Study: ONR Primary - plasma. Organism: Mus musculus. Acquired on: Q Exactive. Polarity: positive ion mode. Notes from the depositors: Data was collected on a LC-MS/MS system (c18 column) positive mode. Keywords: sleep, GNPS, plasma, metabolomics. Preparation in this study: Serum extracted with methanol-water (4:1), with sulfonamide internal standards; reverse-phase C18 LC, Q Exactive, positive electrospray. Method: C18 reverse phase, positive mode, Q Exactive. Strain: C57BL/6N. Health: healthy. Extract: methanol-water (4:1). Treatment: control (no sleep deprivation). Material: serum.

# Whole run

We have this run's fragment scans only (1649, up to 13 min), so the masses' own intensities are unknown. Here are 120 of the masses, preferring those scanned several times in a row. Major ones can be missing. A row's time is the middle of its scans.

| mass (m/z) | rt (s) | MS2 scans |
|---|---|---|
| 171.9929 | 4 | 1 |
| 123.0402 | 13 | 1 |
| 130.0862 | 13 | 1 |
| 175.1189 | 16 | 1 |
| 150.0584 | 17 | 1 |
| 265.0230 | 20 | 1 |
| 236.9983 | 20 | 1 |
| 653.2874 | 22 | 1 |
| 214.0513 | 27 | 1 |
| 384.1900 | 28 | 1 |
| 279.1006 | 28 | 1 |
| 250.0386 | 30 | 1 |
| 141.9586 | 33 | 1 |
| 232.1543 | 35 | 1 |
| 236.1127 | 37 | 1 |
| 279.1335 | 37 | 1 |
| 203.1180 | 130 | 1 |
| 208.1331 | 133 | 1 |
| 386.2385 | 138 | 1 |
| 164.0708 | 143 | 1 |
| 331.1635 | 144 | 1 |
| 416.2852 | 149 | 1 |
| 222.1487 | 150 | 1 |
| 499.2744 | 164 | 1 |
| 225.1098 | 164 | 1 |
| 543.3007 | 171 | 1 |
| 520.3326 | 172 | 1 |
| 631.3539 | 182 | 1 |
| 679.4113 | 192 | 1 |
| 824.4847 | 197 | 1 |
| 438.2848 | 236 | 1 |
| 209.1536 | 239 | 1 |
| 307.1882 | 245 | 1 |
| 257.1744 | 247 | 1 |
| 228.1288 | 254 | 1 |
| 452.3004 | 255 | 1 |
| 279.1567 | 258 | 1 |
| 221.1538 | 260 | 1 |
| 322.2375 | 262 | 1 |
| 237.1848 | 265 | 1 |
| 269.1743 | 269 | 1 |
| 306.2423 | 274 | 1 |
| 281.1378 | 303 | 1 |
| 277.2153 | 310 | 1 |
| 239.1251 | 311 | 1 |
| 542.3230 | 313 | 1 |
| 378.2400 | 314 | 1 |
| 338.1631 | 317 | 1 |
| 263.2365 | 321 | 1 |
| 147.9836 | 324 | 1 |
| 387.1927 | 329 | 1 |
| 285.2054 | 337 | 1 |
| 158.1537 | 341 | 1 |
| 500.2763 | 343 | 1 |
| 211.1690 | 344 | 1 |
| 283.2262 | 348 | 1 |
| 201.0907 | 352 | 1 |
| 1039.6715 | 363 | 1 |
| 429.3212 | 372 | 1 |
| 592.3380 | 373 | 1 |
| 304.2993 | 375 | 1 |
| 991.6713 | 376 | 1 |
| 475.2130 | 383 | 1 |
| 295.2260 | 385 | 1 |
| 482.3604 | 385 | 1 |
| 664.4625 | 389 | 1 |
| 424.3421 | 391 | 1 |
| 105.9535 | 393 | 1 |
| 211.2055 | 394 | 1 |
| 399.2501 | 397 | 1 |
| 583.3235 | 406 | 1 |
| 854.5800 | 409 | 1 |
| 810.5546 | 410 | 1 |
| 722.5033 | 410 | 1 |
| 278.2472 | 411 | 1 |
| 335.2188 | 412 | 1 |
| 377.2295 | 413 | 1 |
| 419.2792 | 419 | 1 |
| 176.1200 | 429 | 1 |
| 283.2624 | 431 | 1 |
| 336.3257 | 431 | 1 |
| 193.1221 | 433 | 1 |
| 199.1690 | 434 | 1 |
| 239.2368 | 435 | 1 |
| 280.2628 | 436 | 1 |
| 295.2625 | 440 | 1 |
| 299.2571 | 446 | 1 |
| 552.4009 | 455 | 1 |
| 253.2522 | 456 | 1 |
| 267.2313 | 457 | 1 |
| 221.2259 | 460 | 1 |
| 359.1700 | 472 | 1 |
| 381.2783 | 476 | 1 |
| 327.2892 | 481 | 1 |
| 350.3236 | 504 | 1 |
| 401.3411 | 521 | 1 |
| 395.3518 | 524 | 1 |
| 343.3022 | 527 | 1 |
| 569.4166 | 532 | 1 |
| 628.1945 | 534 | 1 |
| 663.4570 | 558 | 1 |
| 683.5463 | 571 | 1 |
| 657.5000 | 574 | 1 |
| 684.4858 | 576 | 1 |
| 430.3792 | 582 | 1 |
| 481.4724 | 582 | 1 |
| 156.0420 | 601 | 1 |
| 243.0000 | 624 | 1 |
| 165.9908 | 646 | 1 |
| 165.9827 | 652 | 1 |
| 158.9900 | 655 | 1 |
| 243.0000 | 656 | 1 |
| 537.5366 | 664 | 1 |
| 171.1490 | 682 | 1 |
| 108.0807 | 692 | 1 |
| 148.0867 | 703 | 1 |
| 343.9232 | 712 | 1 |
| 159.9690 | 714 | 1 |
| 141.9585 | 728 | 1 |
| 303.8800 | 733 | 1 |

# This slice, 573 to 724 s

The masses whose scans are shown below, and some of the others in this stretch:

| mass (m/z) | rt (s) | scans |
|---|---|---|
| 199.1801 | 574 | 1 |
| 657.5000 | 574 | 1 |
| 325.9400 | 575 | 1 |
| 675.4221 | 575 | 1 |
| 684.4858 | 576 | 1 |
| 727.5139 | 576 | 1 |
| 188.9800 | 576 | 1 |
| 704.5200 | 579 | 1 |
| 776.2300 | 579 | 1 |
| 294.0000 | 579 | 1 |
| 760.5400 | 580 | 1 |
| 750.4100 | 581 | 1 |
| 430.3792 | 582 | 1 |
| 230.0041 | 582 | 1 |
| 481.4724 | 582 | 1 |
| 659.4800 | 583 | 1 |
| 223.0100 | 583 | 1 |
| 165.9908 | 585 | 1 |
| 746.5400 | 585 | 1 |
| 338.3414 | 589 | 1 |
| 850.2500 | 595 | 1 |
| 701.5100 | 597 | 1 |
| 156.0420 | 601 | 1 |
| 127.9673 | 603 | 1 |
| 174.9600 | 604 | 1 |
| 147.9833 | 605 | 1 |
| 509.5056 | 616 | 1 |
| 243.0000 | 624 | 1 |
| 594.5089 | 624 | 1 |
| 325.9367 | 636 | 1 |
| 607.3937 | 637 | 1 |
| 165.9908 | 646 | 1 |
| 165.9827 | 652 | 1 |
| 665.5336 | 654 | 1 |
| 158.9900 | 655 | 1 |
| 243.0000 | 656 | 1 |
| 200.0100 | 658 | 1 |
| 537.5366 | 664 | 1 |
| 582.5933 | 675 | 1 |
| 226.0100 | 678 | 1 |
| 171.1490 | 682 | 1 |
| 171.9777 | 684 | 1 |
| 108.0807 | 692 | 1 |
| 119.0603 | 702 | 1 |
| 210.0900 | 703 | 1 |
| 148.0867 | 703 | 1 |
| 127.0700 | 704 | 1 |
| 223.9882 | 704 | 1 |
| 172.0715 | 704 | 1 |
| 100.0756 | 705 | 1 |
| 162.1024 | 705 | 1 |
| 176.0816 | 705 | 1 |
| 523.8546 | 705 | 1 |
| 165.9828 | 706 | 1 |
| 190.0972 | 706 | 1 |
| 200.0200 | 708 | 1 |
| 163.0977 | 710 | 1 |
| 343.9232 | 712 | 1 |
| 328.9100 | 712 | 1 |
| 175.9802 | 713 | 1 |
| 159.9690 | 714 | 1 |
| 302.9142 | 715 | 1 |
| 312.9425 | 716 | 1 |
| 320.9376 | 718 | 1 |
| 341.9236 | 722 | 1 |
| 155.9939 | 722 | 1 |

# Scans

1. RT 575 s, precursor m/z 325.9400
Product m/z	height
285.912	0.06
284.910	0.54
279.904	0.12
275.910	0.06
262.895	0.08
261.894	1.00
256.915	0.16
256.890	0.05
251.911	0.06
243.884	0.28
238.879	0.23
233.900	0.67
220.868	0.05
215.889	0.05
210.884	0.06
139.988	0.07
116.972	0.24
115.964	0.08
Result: Likely inorganic or metal-containing ion. Confidence 0.80.

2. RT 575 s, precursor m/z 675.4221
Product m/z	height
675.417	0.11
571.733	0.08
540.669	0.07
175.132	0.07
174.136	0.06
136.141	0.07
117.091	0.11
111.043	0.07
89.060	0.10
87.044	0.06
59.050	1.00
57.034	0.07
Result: Tentative composition C40H60NaO7+. Another ion of the same compound would help confirm this. Confidence 0.52.
Fragment ions: m/z 57.034 C3H5O+ | m/z 59.050 C3H7O+ | m/z 87.044 C4H7O2+ | m/z 111.043 C6H7O2+ | m/z 117.091 C6H13O2+ | m/z 175.132 C9H19O3+ | m/z 675.417 C40H60NaO7+ (precursor)

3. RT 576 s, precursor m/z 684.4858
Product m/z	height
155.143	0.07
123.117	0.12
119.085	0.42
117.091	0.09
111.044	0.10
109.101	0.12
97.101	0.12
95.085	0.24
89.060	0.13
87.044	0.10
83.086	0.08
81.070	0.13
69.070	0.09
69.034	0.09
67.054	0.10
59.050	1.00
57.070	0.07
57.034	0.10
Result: Candidate ion formulas, none certain: C38H70NO7S+ 0.25; C41H66NO7+ 0.19. Fragments with one fitting formula: 155.143 C10H19O+, 123.117 C9H15+, 119.085 C9H11+, 117.091 C6H13O2+, 111.044 C6H7O2+, 109.101 C8H13+, 97.101 C7H13+, 95.085 C7H11+, 89.060 C4H9O2+, 87.044 C4H7O2+, 83.086 C6H11+, 81.070 C6H9+, 69.070 C5H9+, 69.034 C4H5O+, 67.054 C5H7+, 59.050 C3H7O+, 57.070 C4H9+, 57.034 C3H5O+.

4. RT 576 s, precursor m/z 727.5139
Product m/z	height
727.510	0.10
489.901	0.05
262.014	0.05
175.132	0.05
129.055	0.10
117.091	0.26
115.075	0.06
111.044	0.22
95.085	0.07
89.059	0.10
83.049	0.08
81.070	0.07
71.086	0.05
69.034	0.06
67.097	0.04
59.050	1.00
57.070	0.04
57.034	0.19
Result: Candidate ion formulas, none certain: C44H71O8+ 0.80. The first would be C44H70O8 as [M+H]+. If C44H71O8+: fragments: 175.132 C9H19O3+, 129.055 C6H9O3+, 117.091 C6H13O2+, 115.075 C6H11O2+, 111.044 C6H7O2+, 95.085 C7H11+, 83.049 C5H7O+, 81.070 C6H9+, 71.086 C5H11+, 69.034 C4H5O+, 59.050 C3H7O+, 57.034 C3H5O+.

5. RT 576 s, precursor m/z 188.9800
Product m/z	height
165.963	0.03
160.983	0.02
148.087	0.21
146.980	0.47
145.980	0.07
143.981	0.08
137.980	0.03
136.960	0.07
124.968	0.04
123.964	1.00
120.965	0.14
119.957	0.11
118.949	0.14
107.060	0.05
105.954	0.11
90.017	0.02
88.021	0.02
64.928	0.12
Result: Likely inorganic or metal-containing ion. Confidence 0.80.

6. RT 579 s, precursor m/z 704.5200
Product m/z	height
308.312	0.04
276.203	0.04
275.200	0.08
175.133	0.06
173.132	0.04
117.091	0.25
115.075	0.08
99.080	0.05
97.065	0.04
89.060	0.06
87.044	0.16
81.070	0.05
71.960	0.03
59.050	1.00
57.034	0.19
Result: Candidate ion formulas, none certain: C38H75NO8P+ 0.65. The first would be C38H74NO8P as [M+H]+. If C38H75NO8P+: fragments: 275.200 C18H27O2+, 175.133 C9H19O3+, 173.132 C13H17+, 117.091 C6H13O2+, 115.075 C6H11O2+, 99.080 C6H11O+, 87.044 C4H7O2+, 81.070 C6H9+, 59.050 C3H7O+, 57.034 C3H5O+.

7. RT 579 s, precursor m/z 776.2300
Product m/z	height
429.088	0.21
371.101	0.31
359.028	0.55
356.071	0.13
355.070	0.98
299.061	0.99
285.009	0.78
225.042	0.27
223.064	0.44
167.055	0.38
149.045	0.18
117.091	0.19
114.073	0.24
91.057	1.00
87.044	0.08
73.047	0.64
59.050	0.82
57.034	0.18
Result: Likely siloxane background ion. Confidence 0.95.

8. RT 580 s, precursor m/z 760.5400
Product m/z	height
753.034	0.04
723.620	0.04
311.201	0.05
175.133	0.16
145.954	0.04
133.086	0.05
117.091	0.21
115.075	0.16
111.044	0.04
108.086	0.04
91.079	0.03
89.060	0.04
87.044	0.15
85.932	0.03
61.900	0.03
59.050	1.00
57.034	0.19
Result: Fragments with one fitting formula: 87.044 C4H7O2+, 59.050 C3H7O+, 57.034 C3H5O+.

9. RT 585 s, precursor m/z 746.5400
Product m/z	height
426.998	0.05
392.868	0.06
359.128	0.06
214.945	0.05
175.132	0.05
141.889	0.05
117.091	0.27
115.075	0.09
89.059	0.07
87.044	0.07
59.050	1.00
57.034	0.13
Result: Candidate ion formulas, none certain: C40H76NO11+ 0.72. The first would be C40H75NO11 as [M+H]+. If C40H76NO11+: fragments: 175.132 C9H19O3+, 117.091 C6H13O2+, 115.075 C6H11O2+, 87.044 C4H7O2+, 59.050 C3H7O+, 57.034 C3H5O+.

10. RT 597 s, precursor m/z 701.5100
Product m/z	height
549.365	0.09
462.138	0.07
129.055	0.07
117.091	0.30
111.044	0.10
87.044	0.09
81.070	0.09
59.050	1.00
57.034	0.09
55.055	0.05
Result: Candidate ion formulas, none certain: C41H69N2O7+ 0.47. Fragments with one fitting formula: 129.055 C6H9O3+, 87.044 C4H7O2+, 81.070 C6H9+, 59.050 C3H7O+, 57.034 C3H5O+, 55.055 C4H7+.

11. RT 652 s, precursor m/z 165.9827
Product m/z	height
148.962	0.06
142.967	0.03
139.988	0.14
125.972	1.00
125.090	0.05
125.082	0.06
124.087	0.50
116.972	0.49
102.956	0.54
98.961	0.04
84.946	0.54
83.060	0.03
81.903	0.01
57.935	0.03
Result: Likely inorganic or metal-containing ion. Confidence 0.80.

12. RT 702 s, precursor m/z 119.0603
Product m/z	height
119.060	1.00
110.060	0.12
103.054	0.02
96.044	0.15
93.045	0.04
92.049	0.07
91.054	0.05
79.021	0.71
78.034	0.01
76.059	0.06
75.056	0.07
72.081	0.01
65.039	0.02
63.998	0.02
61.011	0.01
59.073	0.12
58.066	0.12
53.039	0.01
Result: Tentative composition C7H7N2+. Another ion of the same compound would help confirm this.

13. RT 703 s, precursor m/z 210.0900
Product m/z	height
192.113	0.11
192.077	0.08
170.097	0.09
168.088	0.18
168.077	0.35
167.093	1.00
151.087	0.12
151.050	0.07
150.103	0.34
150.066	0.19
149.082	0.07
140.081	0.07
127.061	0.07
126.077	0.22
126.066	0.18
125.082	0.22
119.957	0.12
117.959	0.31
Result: Fragments with one fitting formula: 170.097 C12H12N+.

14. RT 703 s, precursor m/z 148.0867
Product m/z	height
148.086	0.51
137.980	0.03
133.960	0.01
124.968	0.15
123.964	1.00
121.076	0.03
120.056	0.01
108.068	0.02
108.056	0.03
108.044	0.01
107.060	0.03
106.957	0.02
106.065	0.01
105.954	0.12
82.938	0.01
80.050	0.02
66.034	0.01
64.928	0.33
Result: Tentative composition C8H10N3+. This scan alone may not settle the call. Some main peaks are unassigned, so the spectrum may be mixed.

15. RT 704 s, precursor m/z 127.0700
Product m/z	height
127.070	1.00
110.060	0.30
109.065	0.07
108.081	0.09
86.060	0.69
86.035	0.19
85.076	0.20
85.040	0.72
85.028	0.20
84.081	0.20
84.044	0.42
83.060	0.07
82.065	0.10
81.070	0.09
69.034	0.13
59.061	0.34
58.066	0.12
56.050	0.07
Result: No confident match or formula.

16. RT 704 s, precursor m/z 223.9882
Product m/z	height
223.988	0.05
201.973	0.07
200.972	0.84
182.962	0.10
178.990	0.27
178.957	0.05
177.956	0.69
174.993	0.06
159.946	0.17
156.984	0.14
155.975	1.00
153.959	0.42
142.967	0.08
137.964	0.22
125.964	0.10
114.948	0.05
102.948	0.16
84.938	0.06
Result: Likely inorganic or metal-containing ion. Confidence 0.80.

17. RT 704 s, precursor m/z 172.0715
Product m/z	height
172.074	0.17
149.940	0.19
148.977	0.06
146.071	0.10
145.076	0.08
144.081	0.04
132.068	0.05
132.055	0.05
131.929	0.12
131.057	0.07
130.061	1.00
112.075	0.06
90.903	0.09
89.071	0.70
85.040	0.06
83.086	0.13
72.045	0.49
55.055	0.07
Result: Tentative composition C6H10N3O3+. Confidence 0.78.
Fragment ions: m/z 55.055 C4H7+ | m/z 72.045 C3H6NO+ | m/z 85.040 C3H5N2O+ | m/z 89.071 C3H9N2O+ | m/z 130.061 C4H8N3O2+

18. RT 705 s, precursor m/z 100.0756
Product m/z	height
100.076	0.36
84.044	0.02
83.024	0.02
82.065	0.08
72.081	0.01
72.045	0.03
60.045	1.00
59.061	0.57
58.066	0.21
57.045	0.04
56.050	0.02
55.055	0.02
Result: Ion C5H10NO+, likely [M+H]+ of C5H9NO; structure open. Confidence 0.86.
Chance of each structure for C5H9NO [M+H]+: 0.07 N-[(Z)-prop-1-enyl]acetamide, CC=CNC(C)=O | 0.05 N-prop-1-en-2-ylacetamide, C=C(C)NC(C)=O | 0.88 none of these
Fragment ions: m/z 58.066 C3H8N+ | m/z 60.045 C2H6NO+ | m/z 82.065 C5H8N+ | m/z 100.076 C5H10NO+ (precursor)

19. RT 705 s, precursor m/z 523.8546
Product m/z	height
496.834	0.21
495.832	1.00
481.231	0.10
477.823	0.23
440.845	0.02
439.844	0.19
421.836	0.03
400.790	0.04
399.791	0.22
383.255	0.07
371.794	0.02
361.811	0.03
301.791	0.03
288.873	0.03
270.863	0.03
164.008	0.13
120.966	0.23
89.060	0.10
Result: Likely inorganic or metal-containing ion. Confidence 0.80.

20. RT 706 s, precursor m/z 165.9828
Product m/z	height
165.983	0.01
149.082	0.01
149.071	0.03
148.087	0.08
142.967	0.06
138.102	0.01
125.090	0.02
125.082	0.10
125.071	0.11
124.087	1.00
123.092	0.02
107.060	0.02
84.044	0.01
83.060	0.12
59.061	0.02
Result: No annotation.

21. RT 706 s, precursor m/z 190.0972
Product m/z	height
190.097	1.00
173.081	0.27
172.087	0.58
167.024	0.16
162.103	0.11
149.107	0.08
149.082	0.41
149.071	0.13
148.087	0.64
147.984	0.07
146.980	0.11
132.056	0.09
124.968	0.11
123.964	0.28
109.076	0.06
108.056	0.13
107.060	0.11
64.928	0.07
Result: Ion C10H12N3O+, likely [M+H]+ of C10H11N3O; structure open. Confidence 0.78.
Fragment ions: m/z 107.060 C6H7N2+ | m/z 108.056 C5H6N3+ | m/z 109.076 C6H9N2+ | m/z 132.056 C7H6N3+ | m/z 148.087 C8H10N3+ | m/z 149.071 C8H9N2O+ | m/z 162.103 C9H12N3+ | m/z 172.087 C10H10N3+ | m/z 190.097 C10H12N3O+ (precursor)

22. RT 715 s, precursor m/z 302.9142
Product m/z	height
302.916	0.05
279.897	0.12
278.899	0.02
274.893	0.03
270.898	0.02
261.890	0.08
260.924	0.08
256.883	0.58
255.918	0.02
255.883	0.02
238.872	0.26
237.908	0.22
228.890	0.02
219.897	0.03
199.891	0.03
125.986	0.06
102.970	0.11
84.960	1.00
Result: Likely inorganic or metal-containing ion. Confidence 0.80.

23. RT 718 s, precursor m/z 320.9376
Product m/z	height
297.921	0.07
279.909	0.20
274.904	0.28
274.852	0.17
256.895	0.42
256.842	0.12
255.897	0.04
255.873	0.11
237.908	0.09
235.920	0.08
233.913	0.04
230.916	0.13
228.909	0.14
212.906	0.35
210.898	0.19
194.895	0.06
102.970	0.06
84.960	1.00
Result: Likely inorganic or metal-containing ion. Confidence 0.80.

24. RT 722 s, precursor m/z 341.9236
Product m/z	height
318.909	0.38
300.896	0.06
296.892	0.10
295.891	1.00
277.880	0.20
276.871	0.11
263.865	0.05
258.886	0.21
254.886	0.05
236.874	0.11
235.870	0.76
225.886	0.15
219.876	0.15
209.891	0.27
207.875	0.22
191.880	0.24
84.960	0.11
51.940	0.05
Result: Likely inorganic or metal-containing ion. Confidence 0.80.

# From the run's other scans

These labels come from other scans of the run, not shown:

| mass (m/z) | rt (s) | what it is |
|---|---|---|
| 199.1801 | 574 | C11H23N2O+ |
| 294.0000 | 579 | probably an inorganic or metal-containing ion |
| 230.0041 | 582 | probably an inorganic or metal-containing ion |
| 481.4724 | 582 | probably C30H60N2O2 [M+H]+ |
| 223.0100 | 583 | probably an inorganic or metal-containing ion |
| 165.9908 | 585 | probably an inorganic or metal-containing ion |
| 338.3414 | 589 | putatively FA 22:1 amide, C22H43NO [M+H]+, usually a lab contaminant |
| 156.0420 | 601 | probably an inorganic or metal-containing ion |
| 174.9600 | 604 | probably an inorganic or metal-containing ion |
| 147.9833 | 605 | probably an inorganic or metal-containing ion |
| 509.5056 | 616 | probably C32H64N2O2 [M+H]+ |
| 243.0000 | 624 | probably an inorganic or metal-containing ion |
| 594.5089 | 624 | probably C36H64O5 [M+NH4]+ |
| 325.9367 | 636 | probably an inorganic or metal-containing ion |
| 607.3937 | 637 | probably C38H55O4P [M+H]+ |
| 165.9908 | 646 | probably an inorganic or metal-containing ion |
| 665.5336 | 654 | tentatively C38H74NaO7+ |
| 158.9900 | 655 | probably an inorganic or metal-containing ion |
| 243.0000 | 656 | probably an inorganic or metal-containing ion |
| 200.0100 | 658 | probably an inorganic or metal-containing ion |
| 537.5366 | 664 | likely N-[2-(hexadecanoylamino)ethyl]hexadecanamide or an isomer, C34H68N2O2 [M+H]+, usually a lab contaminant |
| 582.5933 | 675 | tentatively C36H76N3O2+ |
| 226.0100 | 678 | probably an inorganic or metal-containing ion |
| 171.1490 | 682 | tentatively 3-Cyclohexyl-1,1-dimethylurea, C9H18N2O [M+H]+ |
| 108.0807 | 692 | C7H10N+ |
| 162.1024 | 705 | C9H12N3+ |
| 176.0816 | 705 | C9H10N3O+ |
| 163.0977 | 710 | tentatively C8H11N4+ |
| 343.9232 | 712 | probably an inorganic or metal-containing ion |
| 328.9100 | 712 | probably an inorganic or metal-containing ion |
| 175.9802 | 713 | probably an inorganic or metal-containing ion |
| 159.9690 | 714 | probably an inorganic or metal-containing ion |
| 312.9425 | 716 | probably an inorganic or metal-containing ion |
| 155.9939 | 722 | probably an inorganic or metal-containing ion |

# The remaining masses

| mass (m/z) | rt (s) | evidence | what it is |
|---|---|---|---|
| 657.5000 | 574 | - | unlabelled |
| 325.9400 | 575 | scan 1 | probably an inorganic or metal-containing ion |
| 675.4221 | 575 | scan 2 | tentatively C40H60NaO7+ |
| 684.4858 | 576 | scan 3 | unlabelled |
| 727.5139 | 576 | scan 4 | unlabelled |
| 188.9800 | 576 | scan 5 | probably an inorganic or metal-containing ion |
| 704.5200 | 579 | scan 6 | unlabelled |
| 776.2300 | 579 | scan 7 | probably a siloxane background ion |
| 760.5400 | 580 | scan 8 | unlabelled |
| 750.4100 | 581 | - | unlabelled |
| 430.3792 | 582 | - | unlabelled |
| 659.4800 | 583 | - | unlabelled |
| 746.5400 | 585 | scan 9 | unlabelled |
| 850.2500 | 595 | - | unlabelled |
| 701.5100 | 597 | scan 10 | unlabelled |
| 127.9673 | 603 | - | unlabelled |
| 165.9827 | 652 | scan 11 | probably an inorganic or metal-containing ion |
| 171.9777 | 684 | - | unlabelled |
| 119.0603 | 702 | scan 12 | tentatively C7H7N2+ |
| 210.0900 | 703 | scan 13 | unlabelled |
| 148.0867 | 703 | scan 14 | tentatively C8H10N3+ (the spectrum may be mixed) |
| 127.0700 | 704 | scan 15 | unlabelled |
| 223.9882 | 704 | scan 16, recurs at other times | probably an inorganic or metal-containing ion (perhaps background, or a peak's tail) |
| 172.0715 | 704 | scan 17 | tentatively C6H10N3O3+ |
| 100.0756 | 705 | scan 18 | probably C5H9NO [M+H]+ |
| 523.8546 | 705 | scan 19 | probably an inorganic or metal-containing ion |
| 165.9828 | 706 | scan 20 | unlabelled |
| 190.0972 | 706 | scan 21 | probably C10H11N3O [M+H]+ |
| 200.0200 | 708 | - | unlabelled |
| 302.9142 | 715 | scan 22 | probably an inorganic or metal-containing ion |
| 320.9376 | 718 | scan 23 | probably an inorganic or metal-containing ion |
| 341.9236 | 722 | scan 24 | probably an inorganic or metal-containing ion |